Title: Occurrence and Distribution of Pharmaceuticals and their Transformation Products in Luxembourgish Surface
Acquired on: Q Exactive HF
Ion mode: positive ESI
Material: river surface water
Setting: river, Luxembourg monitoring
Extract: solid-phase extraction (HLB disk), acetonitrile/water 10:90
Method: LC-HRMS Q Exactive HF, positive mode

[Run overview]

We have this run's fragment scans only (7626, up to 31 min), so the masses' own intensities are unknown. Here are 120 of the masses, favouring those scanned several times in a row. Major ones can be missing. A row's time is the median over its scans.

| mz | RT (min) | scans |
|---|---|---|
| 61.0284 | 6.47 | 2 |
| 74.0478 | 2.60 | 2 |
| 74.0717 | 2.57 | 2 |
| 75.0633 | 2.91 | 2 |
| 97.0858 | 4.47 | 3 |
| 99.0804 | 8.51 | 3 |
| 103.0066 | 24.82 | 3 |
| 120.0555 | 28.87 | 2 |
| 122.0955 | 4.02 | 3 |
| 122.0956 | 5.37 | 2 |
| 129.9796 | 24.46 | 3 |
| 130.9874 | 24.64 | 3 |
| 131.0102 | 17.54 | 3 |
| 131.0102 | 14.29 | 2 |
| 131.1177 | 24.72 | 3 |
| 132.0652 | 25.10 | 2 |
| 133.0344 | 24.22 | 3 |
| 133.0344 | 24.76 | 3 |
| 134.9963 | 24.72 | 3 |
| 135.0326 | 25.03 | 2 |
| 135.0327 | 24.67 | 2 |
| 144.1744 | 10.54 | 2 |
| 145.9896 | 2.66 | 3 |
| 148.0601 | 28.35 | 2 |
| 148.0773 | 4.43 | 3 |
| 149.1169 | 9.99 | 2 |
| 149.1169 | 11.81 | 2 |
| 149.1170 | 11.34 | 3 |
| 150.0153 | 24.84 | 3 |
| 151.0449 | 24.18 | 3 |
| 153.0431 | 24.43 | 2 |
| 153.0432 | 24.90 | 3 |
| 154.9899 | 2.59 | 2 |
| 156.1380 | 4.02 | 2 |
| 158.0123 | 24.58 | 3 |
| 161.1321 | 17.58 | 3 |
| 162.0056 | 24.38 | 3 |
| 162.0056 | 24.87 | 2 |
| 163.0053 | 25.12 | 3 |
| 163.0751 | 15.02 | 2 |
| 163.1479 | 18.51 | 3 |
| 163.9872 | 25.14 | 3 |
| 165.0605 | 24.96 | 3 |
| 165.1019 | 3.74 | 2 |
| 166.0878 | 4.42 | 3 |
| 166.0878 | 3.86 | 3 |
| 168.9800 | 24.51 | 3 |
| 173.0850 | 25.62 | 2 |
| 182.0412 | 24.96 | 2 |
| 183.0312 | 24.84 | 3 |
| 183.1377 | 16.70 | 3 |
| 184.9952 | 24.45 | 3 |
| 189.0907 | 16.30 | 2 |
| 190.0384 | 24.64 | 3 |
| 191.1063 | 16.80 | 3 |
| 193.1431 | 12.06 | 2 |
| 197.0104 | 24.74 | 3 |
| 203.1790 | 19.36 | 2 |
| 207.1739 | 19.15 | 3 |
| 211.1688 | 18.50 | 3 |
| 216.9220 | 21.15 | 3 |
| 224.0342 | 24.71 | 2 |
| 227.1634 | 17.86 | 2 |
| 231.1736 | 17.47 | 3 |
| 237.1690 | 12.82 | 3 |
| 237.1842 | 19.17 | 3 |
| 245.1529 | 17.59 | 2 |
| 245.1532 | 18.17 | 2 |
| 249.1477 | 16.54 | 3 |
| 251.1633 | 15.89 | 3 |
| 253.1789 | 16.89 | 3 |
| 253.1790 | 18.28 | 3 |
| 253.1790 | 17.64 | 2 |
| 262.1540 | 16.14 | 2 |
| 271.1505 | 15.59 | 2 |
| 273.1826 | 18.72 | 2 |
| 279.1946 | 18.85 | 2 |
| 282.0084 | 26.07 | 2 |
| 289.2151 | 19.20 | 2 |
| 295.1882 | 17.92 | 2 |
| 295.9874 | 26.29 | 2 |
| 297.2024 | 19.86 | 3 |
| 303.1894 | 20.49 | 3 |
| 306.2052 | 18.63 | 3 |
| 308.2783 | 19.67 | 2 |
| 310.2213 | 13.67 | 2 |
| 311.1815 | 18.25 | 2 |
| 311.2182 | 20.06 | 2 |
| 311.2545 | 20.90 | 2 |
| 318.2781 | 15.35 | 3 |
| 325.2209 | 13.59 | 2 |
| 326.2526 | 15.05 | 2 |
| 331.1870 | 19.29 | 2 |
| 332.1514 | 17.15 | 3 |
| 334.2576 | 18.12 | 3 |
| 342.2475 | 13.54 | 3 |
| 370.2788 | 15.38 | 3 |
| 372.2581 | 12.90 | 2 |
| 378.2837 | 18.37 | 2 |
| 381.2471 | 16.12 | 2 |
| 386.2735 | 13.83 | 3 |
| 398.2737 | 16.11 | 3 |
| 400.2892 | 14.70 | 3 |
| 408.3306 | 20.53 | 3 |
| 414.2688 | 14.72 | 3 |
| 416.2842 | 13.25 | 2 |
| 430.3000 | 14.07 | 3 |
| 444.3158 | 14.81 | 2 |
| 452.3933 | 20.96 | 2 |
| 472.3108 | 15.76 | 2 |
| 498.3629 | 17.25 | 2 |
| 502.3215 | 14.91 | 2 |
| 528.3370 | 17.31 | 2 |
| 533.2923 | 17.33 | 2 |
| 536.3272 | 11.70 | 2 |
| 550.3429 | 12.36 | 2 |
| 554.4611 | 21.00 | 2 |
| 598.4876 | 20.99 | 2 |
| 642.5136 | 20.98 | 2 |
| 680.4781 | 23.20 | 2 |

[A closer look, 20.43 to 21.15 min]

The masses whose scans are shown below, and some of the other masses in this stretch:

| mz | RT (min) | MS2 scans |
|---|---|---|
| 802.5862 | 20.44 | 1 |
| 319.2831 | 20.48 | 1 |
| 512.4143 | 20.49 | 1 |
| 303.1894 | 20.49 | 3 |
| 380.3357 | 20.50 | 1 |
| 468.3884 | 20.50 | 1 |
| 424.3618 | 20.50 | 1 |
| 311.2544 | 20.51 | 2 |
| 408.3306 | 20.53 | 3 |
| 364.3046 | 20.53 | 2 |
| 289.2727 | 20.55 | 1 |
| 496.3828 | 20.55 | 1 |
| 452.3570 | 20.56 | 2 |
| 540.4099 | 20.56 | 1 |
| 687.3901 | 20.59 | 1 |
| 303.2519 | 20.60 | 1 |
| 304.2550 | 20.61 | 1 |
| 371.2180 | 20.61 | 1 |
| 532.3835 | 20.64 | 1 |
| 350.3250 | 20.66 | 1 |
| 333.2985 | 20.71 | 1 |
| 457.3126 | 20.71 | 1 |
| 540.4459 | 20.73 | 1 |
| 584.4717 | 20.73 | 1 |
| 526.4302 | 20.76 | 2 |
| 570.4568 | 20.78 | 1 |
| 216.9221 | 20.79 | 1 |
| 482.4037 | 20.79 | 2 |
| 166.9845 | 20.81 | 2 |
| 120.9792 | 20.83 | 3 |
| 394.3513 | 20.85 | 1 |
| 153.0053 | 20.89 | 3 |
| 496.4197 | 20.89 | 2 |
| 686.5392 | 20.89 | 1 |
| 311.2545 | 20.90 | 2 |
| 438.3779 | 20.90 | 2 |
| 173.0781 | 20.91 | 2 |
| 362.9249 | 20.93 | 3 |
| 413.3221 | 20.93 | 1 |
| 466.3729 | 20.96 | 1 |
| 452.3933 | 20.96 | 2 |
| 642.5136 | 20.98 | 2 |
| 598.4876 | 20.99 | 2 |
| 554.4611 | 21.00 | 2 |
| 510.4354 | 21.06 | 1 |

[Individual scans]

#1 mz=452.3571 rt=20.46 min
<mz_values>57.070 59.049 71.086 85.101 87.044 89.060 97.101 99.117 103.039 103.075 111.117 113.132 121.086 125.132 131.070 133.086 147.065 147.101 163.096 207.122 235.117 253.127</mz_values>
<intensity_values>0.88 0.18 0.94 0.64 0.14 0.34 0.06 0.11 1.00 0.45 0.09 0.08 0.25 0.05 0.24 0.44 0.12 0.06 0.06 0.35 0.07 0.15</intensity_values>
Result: Ion C23H50NO7+, likely [M+NH4]+ of C23H46O7; structure open. Estimated probability 0.98. Likely class: Carboxylic acids and derivatives.
Peak formulas, by exact mass:
  57.070 = C4H9+
  59.049 = C3H7O+
  71.086 = C5H11+
  85.101 = C6H13+
  87.044 = C4H7O2+
  89.060 = C4H9O2+
  97.101 = C7H13+
  99.117 = C7H15+
  103.039 = C4H7O3+
  103.075 = C5H11O2+
  111.117 = C8H15+
  113.132 = C8H17+
  121.086 = C5H13O3+
  125.132 = C9H17+
  131.070 = C6H11O3+
  133.086 = C6H13O3+
  147.065 = C6H11O4+
  147.101 = C7H15O3+
  163.096 = C7H15O4+
  207.122 = C9H19O5+
  235.117 = C10H19O6+
  253.127 = C10H21O7+

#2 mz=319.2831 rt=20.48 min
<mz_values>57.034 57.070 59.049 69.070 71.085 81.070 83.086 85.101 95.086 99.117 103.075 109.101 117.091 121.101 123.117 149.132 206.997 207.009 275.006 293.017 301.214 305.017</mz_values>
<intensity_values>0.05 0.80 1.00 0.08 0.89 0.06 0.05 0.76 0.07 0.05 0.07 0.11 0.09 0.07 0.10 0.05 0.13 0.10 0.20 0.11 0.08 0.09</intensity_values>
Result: Ion C18H39O4+, likely [M+H]+ of C18H38O4; structure open. Estimated probability 0.95. Likely class: Organooxygen compounds.
Peak formulas, by exact mass:
  57.034 = C3H5O+
  57.070 = C4H9+
  59.049 = C3H7O+
  69.070 = C5H9+
  71.085 = C5H11+
  81.070 = C6H9+
  83.086 = C6H11+
  85.101 = C6H13+
  95.086 = C7H11+
  99.117 = C7H15+
  103.075 = C5H11O2+
  109.101 = C8H13+
  117.091 = C6H13O2+
  121.101 = C9H13+
  123.117 = C9H15+
  149.132 = C11H17+

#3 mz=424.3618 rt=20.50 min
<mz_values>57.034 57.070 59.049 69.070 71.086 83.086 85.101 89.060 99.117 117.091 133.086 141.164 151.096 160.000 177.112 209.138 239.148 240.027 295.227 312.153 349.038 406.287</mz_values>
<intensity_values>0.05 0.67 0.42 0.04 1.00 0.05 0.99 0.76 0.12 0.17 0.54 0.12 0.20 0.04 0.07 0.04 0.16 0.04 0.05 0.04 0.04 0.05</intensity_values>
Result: Ion C22H50NO6+, likely [M+NH4]+ of C22H46O6; structure open. Estimated probability 0.92. Likely class: Organooxygen compounds.
Peak formulas, by exact mass:
  57.034 = C3H5O+
  57.070 = C4H9+
  59.049 = C3H7O+
  71.086 = C5H11+
  83.086 = C6H11+
  85.101 = C6H13+
  99.117 = C7H15+
  117.091 = C6H13O2+
  141.164 = C10H21+
  151.096 = C6H15O4+
  239.148 = C10H23O6+

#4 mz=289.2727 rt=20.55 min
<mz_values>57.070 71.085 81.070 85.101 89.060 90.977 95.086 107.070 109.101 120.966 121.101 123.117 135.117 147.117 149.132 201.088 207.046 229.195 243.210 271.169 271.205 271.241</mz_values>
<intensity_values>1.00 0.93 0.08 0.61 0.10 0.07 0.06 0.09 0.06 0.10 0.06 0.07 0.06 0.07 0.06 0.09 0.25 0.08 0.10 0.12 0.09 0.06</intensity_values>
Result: Ion C17H37O3+, likely [M+H]+ of C17H36O3; structure open. Estimated probability 0.95.
Peak formulas, by exact mass:
  57.070 = C4H9+
  71.085 = C5H11+
  81.070 = C6H9+
  85.101 = C6H13+
  95.086 = C7H11+
  107.070 = C4H11O3+
  109.101 = C8H13+
  121.101 = C9H13+
  123.117 = C9H15+
  135.117 = C10H15+
  149.132 = C11H17+

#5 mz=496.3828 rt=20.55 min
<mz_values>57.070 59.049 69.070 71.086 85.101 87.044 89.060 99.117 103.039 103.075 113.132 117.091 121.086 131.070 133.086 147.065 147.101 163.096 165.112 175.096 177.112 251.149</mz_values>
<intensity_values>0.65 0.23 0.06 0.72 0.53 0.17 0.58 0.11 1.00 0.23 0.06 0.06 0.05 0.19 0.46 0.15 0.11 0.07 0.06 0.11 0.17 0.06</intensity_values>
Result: [M+NH4]+ of C25H50O8; a weak lead is CCCCCCCCCCCCCOCCOCCOCCOCCOCCOCC(=O)O or something close to it. Estimated probability 0.60. Likely class: Carboxylic acids and derivatives.
Peak formulas, by exact mass:
  57.070 = C4H9+
  59.049 = C3H7O+
  69.070 = C5H9+
  71.086 = C5H11+
  85.101 = C6H13+
  87.044 = C4H7O2+
  89.060 = C4H9O2+
  99.117 = C7H15+
  103.039 = C4H7O3+
  103.075 = C5H11O2+
  113.132 = C8H17+
  117.091 = C6H13O2+
  121.086 = C5H13O3+
  131.070 = C6H11O3+
  133.086 = C6H13O3+
  147.065 = C6H11O4+
  147.101 = C7H15O3+
  163.096 = C7H15O4+
  165.112 = C7H17O4+
  175.096 = C8H15O4+
  177.112 = C8H17O4+
  251.149 = C11H23O6+

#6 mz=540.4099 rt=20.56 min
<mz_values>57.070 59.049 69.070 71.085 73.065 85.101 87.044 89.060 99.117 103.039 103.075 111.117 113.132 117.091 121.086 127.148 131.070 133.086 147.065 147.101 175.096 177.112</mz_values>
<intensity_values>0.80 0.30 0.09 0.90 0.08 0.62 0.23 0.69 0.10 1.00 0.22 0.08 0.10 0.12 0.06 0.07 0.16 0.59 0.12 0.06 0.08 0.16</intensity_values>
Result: [M+NH4]+ of C27H54O9; a weak lead is CCCCCCCCCCCCCOCCOCCOCCOCCOCCOCCOCC(=O)O or something close to it. Estimated probability 0.68. Likely class: Carboxylic acids and derivatives.
Peak formulas, by exact mass:
  57.070 = C4H9+
  59.049 = C3H7O+
  69.070 = C5H9+
  71.085 = C5H11+
  73.065 = C4H9O+
  85.101 = C6H13+
  87.044 = C4H7O2+
  89.060 = C4H9O2+
  99.117 = C7H15+
  103.039 = C4H7O3+
  103.075 = C5H11O2+
  111.117 = C8H15+
  113.132 = C8H17+
  117.091 = C6H13O2+
  121.086 = C5H13O3+
  127.148 = C9H19+
  131.070 = C6H11O3+
  133.086 = C6H13O3+
  147.065 = C6H11O4+
  147.101 = C7H15O3+
  175.096 = C8H15O4+
  177.112 = C8H17O4+

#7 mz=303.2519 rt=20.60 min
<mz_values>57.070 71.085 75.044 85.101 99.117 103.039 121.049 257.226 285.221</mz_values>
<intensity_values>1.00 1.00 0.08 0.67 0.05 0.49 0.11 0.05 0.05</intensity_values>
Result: Ion C17H35O4+, likely [M+H]+ of C17H34O4; structure open. Estimated probability 0.95.
Peak formulas, by exact mass:
  57.070 = C4H9+
  71.085 = C5H11+
  75.044 = C3H7O2+
  85.101 = C6H13+
  99.117 = C7H15+
  103.039 = C4H7O3+
  121.049 = C4H9O4+

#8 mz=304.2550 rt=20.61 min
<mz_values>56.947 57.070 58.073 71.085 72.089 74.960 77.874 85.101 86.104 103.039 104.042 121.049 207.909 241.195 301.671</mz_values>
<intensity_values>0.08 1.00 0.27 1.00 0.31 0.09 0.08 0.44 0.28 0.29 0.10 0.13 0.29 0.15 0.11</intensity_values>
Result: Ion C17H35O4+, likely [M+H]+ of C17H34O4; structure open. The selected precursor is its M+1 isotope peak. Estimated probability 0.77.

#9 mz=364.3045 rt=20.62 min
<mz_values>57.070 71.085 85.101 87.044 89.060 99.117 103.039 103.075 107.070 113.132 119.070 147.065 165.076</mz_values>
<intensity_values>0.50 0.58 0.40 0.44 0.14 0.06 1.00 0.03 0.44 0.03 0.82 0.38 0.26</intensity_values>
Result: Ion C19H42NO5+, likely [M+NH4]+ of C19H38O5; structure open. Estimated probability 0.96.
Peak formulas, by exact mass:
  57.070 = C4H9+
  71.085 = C5H11+
  85.101 = C6H13+
  87.044 = C4H7O2+
  99.117 = C7H15+
  103.039 = C4H7O3+
  107.070 = C4H11O3+
  119.070 = C5H11O3+
  147.065 = C6H11O4+
  165.076 = C6H13O5+
Structure candidates for C19H38O5 [M+NH4]+, most likely first:
  2-[2-(2-tridecoxyethoxy)ethoxy]acetic acid, CCCCCCCCCCCCCOCCOCCOCC(=O)O, p=36%
  not listed, p=64%

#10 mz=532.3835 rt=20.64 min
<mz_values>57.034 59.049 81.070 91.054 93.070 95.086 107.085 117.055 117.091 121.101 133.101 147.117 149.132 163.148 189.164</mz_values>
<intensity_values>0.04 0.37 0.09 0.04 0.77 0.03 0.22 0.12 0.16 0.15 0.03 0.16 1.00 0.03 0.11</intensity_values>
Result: By mass alone: 149.132 C11H17+, 147.117 C11H15+, 121.101 C9H13+, 117.055 C5H9O3+, 107.085 C8H11+, 93.070 C7H9+, 81.070 C6H9+, 59.049 C3H7O+. Formula candidates: C28H54NO8+, score 0.45. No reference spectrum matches.

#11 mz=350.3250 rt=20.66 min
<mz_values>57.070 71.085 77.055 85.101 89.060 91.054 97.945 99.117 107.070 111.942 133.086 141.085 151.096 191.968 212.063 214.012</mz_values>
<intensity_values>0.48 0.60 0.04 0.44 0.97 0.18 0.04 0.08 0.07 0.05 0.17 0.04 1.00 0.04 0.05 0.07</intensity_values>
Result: [M+NH4]+ of C19H40O4; a weak lead is 2-[2-(2-tridecoxyethoxy)ethoxy]ethanol, CCCCCCCCCCCCCOCCOCCOCCO or something close to it. Estimated probability 0.57. Likely class: Organooxygen compounds.
Peak formulas, by exact mass:
  57.070 = C4H9+
  71.085 = C5H11+
  85.101 = C6H13+
  91.054 = C7H7+
  99.117 = C7H15+
  107.070 = C4H11O3+
  151.096 = C6H15O4+

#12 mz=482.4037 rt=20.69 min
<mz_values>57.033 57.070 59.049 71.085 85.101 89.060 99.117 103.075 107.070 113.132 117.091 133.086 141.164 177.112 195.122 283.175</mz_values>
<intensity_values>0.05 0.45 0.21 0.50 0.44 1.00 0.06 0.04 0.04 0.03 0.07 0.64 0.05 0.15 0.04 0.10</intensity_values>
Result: Ion C25H56NO7+, likely [M+NH4]+ of C25H52O7; structure open. Estimated probability 0.97. Likely class: Organooxygen compounds.
Peak formulas, by exact mass:
  57.033 = C3H5O+
  57.070 = C4H9+
  59.049 = C3H7O+
  71.085 = C5H11+
  85.101 = C6H13+
  99.117 = C7H15+
  117.091 = C6H13O2+
  141.164 = C10H21+
  283.175 = C12H27O7+

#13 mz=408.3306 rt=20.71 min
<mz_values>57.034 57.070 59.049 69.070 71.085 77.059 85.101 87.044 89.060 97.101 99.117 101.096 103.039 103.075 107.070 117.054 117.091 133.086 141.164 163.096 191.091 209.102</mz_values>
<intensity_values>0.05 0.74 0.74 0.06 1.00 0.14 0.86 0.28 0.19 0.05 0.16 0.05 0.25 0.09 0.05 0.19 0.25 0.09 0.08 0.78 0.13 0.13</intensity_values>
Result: Ion C21H46NO6+, likely [M+NH4]+ of C21H42O6; structure open. Estimated probability 0.96. Likely class: Carboxylic acids and derivatives.
Peak formulas, by exact mass:
  57.034 = C3H5O+
  57.070 = C4H9+
  59.049 = C3H7O+
  69.070 = C5H9+
  71.085 = C5H11+
  77.059 = C3H9O2+
  85.101 = C6H13+
  87.044 = C4H7O2+
  97.101 = C7H13+
  99.117 = C7H15+
  101.096 = C6H13O+
  103.039 = C4H7O3+
  103.075 = C5H11O2+
  107.070 = C4H11O3+
  117.054 = C5H9O3+
  117.091 = C6H13O2+
  141.164 = C10H21+
  163.096 = C7H15O4+
  191.091 = C8H15O5+
  209.102 = C8H17O6+

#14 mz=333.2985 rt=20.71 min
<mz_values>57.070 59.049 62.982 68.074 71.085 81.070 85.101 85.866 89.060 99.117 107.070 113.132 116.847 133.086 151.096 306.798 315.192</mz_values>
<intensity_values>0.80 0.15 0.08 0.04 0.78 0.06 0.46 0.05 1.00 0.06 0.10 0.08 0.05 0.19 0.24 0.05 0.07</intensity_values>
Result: Elutes with scan 11, and together they fit one molecule, C19H40O4, as [M+NH4]+ there and [M+H]+ here. So this ion is probably C19H41O4+.
Peak formulas, by exact mass:
  57.070 = C4H9+
  59.049 = C3H7O+
  71.085 = C5H11+
  81.070 = C6H9+
  85.101 = C6H13+
  99.117 = C7H15+
  107.070 = C4H11O3+
  113.132 = C8H17+
  151.096 = C6H15O4+
Structure candidates for C19H40O4 [M+H]+, most likely first:
  2-[2-(2-tridecoxyethoxy)ethoxy]ethanol, CCCCCCCCCCCCCOCCOCCOCCO, p=62%
  2-[2-[2-(11-methyldodecoxy)ethoxy]ethoxy]ethanol, CC(C)CCCCCCCCCCOCCOCCOCCO, p=4%
  not listed, p=34%

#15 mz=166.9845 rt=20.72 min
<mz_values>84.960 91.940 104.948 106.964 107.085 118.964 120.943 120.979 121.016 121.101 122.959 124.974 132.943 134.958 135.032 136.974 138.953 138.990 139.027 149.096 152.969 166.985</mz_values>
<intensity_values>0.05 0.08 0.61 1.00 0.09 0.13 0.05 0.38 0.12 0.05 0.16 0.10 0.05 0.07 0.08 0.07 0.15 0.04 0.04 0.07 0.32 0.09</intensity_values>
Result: Likely inorganic or metal-containing ion. Estimated probability 0.80.

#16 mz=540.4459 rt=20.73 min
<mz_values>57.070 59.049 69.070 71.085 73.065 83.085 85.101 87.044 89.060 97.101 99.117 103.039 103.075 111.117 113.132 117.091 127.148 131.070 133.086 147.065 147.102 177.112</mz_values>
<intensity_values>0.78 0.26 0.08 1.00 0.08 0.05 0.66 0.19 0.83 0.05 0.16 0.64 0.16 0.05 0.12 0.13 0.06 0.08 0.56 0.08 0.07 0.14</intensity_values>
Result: [M+NH4]+ of C28H58O8; a weak lead is CCCCCCCCCCCCCCOCCOCCOCCOCCOCCOCCOCCO or something close to it. Estimated probability 0.52. Likely class: Organooxygen compounds.
Peak formulas, by exact mass:
  57.070 = C4H9+
  59.049 = C3H7O+
  69.070 = C5H9+
  71.085 = C5H11+
  73.065 = C4H9O+
  83.085 = C6H11+
  85.101 = C6H13+
  87.044 = C4H7O2+
  97.101 = C7H13+
  99.117 = C7H15+
  103.039 = C4H7O3+
  103.075 = C5H11O2+
  111.117 = C8H15+
  113.132 = C8H17+
  117.091 = C6H13O2+
  127.148 = C9H19+
  131.070 = C6H11O3+
  147.065 = C6H11O4+
  147.102 = C7H15O3+
Structure candidates for C28H58O8 [M+NH4]+, most likely first:
  CCCCCCCCCCCCCCOCCOCCOCCOCCOCCOCCOCCO, p=48%
  not listed, p=52%

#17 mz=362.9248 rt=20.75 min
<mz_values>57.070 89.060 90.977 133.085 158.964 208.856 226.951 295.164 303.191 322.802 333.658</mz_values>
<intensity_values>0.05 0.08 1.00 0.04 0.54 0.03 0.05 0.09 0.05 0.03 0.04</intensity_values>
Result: Likely salt cluster ion. Estimated probability 0.94.

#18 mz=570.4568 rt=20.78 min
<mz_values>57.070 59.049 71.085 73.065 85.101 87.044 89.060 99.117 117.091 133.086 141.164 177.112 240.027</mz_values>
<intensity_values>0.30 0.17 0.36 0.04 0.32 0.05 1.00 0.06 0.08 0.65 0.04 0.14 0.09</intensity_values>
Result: [M+NH4]+ of C29H60O9; a weak lead is CCCCCCCCCCCCCOCCOCCOCCOCCOCCOCCOCCOCCO or something close to it. Estimated probability 0.53. Likely class: Organooxygen compounds.
Peak formulas, by exact mass:
  57.070 = C4H9+
  59.049 = C3H7O+
  71.085 = C5H11+
  85.101 = C6H13+
  87.044 = C4H7O2+
  89.060 = C4H9O2+
  99.117 = C7H15+
  117.091 = C6H13O2+
  133.086 = C6H13O3+
  141.164 = C10H21+
  177.112 = C8H17O4+

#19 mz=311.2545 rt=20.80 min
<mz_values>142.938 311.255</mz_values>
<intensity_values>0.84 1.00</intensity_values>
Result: Best ion formula, uncertain: C17H36NaO3+. Another ion of the same compound would help confirm this.

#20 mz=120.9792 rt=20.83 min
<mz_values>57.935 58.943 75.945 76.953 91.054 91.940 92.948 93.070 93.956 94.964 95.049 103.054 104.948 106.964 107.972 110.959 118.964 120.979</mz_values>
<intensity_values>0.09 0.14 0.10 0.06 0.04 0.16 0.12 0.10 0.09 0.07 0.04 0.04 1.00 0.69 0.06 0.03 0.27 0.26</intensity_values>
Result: Likely inorganic or metal-containing ion. Estimated probability 0.80.

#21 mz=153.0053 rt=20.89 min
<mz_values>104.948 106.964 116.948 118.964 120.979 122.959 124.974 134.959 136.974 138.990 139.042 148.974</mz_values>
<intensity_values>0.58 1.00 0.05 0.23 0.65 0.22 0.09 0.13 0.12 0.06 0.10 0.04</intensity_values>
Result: Likely inorganic or metal-containing ion. Estimated probability 0.80.

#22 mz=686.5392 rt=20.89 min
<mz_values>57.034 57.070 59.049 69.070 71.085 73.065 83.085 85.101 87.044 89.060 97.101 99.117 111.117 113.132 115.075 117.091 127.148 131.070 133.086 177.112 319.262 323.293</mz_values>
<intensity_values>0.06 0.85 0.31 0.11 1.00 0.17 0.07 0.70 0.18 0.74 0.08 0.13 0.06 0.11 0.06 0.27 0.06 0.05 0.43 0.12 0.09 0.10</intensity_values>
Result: [M+NH4]+ of C35H72O11; a weak lead is CCCCCCCCCCCCCCCOCCOCCOCCOCCOCCOCCOCCOCCOCCOCCO or something close to it. Estimated probability 0.52. Likely class: Organooxygen compounds.
Peak formulas, by exact mass:
  57.034 = C3H5O+
  57.070 = C4H9+
  59.049 = C3H7O+
  69.070 = C5H9+
  71.085 = C5H11+
  73.065 = C4H9O+
  83.085 = C6H11+
  85.101 = C6H13+
  87.044 = C4H7O2+
  89.060 = C4H9O2+
  97.101 = C7H13+
  99.117 = C7H15+
  111.117 = C8H15+
  113.132 = C8H17+
  115.075 = C6H11O2+
  117.091 = C6H13O2+
  127.148 = C9H19+
  131.070 = C6H11O3+
  133.086 = C6H13O3+
  177.112 = C8H17O4+
  319.262 = C21H35O2+
  323.293 = C21H39O2+
Structure candidates for C35H72O11 [M+NH4]+, most likely first:
  CCCCCCCCCCCCCCCOCCOCCOCCOCCOCCOCCOCCOCCOCCOCCO, p=40%
  not listed, p=60%

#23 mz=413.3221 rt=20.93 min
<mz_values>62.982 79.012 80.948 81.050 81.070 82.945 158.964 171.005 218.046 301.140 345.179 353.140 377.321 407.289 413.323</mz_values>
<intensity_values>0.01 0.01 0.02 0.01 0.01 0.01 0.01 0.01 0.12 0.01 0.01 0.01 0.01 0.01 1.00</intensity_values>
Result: Best ion formula, uncertain: C22H46NaO5+. Another ion of the same compound would help confirm this.

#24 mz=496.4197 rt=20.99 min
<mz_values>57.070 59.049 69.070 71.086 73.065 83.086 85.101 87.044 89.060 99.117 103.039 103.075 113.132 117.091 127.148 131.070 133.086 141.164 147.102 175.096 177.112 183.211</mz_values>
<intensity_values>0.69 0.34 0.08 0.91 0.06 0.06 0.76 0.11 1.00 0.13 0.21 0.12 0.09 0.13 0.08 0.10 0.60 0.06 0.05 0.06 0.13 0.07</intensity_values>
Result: Ion C26H58NO7+, likely [M+NH4]+ of C26H54O7; structure open. Estimated probability 0.77. Likely class: Organooxygen compounds.
Peak formulas, by exact mass:
  57.070 = C4H9+
  59.049 = C3H7O+
  69.070 = C5H9+
  71.086 = C5H11+
  73.065 = C4H9O+
  83.086 = C6H11+
  85.101 = C6H13+
  87.044 = C4H7O2+
  99.117 = C7H15+
  103.039 = C4H7O3+
  103.075 = C5H11O2+
  113.132 = C8H17+
  117.091 = C6H13O2+
  127.148 = C9H19+
  131.070 = C6H11O3+
  141.164 = C10H21+
  147.102 = C7H15O3+
  175.096 = C8H15O4+
  183.211 = C13H27+
Structure candidates for C26H54O7 [M+NH4]+, most likely first:
  3,6,9,12,15,18-Hexaoxadotriacontan-1-ol, CCCCCCCCCCCCCCOCCOCCOCCOCCOCCOCCO, p=6%
  CCCCCCCCCCCCCOCCOCCOCCOCCOCCOCCOC, p=4%
  not listed, p=90%

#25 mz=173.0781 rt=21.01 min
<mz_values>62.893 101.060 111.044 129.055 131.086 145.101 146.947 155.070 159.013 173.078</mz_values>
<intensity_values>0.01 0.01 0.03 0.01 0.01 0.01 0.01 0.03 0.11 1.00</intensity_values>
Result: Best ion formula, uncertain: C6H14NaO4+. Another ion of the same compound would help confirm this.

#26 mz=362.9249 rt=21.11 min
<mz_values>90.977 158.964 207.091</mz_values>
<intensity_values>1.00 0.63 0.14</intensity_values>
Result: Likely salt cluster ion. This scan alone may not settle the call. Estimated probability 0.92.

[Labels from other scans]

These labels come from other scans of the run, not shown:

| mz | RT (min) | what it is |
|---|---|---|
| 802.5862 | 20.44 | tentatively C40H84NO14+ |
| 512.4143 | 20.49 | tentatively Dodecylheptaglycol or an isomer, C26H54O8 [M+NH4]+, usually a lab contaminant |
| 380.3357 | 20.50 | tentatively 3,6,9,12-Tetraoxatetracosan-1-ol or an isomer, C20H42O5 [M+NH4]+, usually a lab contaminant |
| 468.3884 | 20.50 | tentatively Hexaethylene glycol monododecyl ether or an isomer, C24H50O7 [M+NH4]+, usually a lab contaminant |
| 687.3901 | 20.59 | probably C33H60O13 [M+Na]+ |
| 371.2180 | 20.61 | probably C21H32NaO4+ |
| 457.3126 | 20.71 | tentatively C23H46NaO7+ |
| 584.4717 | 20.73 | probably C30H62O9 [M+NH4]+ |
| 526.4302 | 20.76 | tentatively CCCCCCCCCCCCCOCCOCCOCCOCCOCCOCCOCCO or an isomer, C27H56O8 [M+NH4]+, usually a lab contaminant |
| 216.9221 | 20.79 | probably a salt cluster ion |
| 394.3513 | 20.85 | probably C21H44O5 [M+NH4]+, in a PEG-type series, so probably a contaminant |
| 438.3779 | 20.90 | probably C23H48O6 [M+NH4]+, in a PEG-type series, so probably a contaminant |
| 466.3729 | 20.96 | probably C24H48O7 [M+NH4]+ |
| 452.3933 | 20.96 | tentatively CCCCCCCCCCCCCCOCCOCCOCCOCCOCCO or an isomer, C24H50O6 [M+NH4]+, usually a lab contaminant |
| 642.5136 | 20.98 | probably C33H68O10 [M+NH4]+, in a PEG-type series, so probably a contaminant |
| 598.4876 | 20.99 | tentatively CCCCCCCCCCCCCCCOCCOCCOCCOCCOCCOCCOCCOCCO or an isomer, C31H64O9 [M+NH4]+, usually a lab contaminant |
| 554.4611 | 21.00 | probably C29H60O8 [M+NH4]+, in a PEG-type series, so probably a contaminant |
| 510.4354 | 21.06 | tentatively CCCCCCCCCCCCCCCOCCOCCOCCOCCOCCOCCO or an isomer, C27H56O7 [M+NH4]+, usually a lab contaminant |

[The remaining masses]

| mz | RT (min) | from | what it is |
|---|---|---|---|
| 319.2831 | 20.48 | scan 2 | probably C18H38O4 [M+H]+ |
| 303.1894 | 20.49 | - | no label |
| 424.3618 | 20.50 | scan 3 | probably C22H46O6 [M+NH4]+, in a PEG-type series, so probably a contaminant |
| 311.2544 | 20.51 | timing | probably [M+Na]+ of the molecule that gives 289.2727 (C17H36O3) |
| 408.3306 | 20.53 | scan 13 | probably C21H42O6 [M+NH4]+, in a PEG-type series, so probably a contaminant |
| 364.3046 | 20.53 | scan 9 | probably C19H38O5 [M+NH4]+, in a PEG-type series, so probably a contaminant |
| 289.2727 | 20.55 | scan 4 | probably C17H36O3 [M+H]+ |
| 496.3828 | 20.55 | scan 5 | tentatively CCCCCCCCCCCCCOCCOCCOCCOCCOCCOCC(=O)O or an isomer, C25H50O8 [M+NH4]+, usually a lab contaminant |
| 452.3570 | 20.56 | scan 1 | probably C23H46O7 [M+NH4]+, in a PEG-type series, so probably a contaminant |
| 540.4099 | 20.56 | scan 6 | tentatively CCCCCCCCCCCCCOCCOCCOCCOCCOCCOCCOCC(=O)O or an isomer, C27H54O9 [M+NH4]+, usually a lab contaminant |
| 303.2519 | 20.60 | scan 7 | probably C17H34O4 [M+H]+ |
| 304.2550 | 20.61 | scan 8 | perhaps an isotope peak of C17H35O4+ |
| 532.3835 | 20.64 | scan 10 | no label |
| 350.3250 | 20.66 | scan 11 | tentatively 2-[2-(2-tridecoxyethoxy)ethoxy]ethanol or an isomer, C19H40O4 [M+NH4]+, usually a lab contaminant |
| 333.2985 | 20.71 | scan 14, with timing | probably [M+H]+ of the molecule that gives 350.3250 (tentatively 2-[2-(2-tridecoxyethoxy)ethoxy]ethanol or an isomer), usually a lab contaminant |
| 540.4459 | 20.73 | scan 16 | tentatively CCCCCCCCCCCCCCOCCOCCOCCOCCOCCOCCOCCO or an isomer, C28H58O8 [M+NH4]+, usually a lab contaminant |
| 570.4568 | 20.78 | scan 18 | tentatively CCCCCCCCCCCCCOCCOCCOCCOCCOCCOCCOCCOCCO or an isomer, C29H60O9 [M+NH4]+, usually a lab contaminant |
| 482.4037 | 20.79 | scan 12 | probably C25H52O7 [M+NH4]+, in a PEG-type series, so probably a contaminant |
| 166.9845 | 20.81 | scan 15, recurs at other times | probably an inorganic or metal-containing ion (perhaps background, or a peak's tail) |
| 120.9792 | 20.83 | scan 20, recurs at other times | probably an inorganic or metal-containing ion (perhaps background, or a peak's tail) |
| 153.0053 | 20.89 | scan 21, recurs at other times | probably an inorganic or metal-containing ion (perhaps background, or a peak's tail) |
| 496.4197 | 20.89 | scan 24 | probably C26H54O7 [M+NH4]+ |
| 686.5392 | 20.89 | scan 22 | tentatively CCCCCCCCCCCCCCCOCCOCCOCCOCCOCCOCCOCCOCCOCCOCCO or an isomer, C35H72O11 [M+NH4]+, usually a lab contaminant |
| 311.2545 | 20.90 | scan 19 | tentatively C17H36NaO3+ |
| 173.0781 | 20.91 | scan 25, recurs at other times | tentatively C6H14NaO4+ (perhaps background, or a peak's tail) |
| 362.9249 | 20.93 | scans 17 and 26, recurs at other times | probably a salt cluster ion (perhaps background, or a peak's tail) |
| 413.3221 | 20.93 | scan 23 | tentatively C22H46NaO5+ |

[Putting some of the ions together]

- At 20.55 min, 2 masses probably come from one molecule, C17H36O3: 289.2727 [M+H]+ and 311.2544 [M+Na]+.
- At 20.66 min, 2 masses probably come from one molecule, tentatively 2-[2-(2-tridecoxyethoxy)ethoxy]ethanol or an isomer (C19H40O4), usually a lab contaminant: 350.3250 [M+NH4]+ and 333.2985 [M+H]+.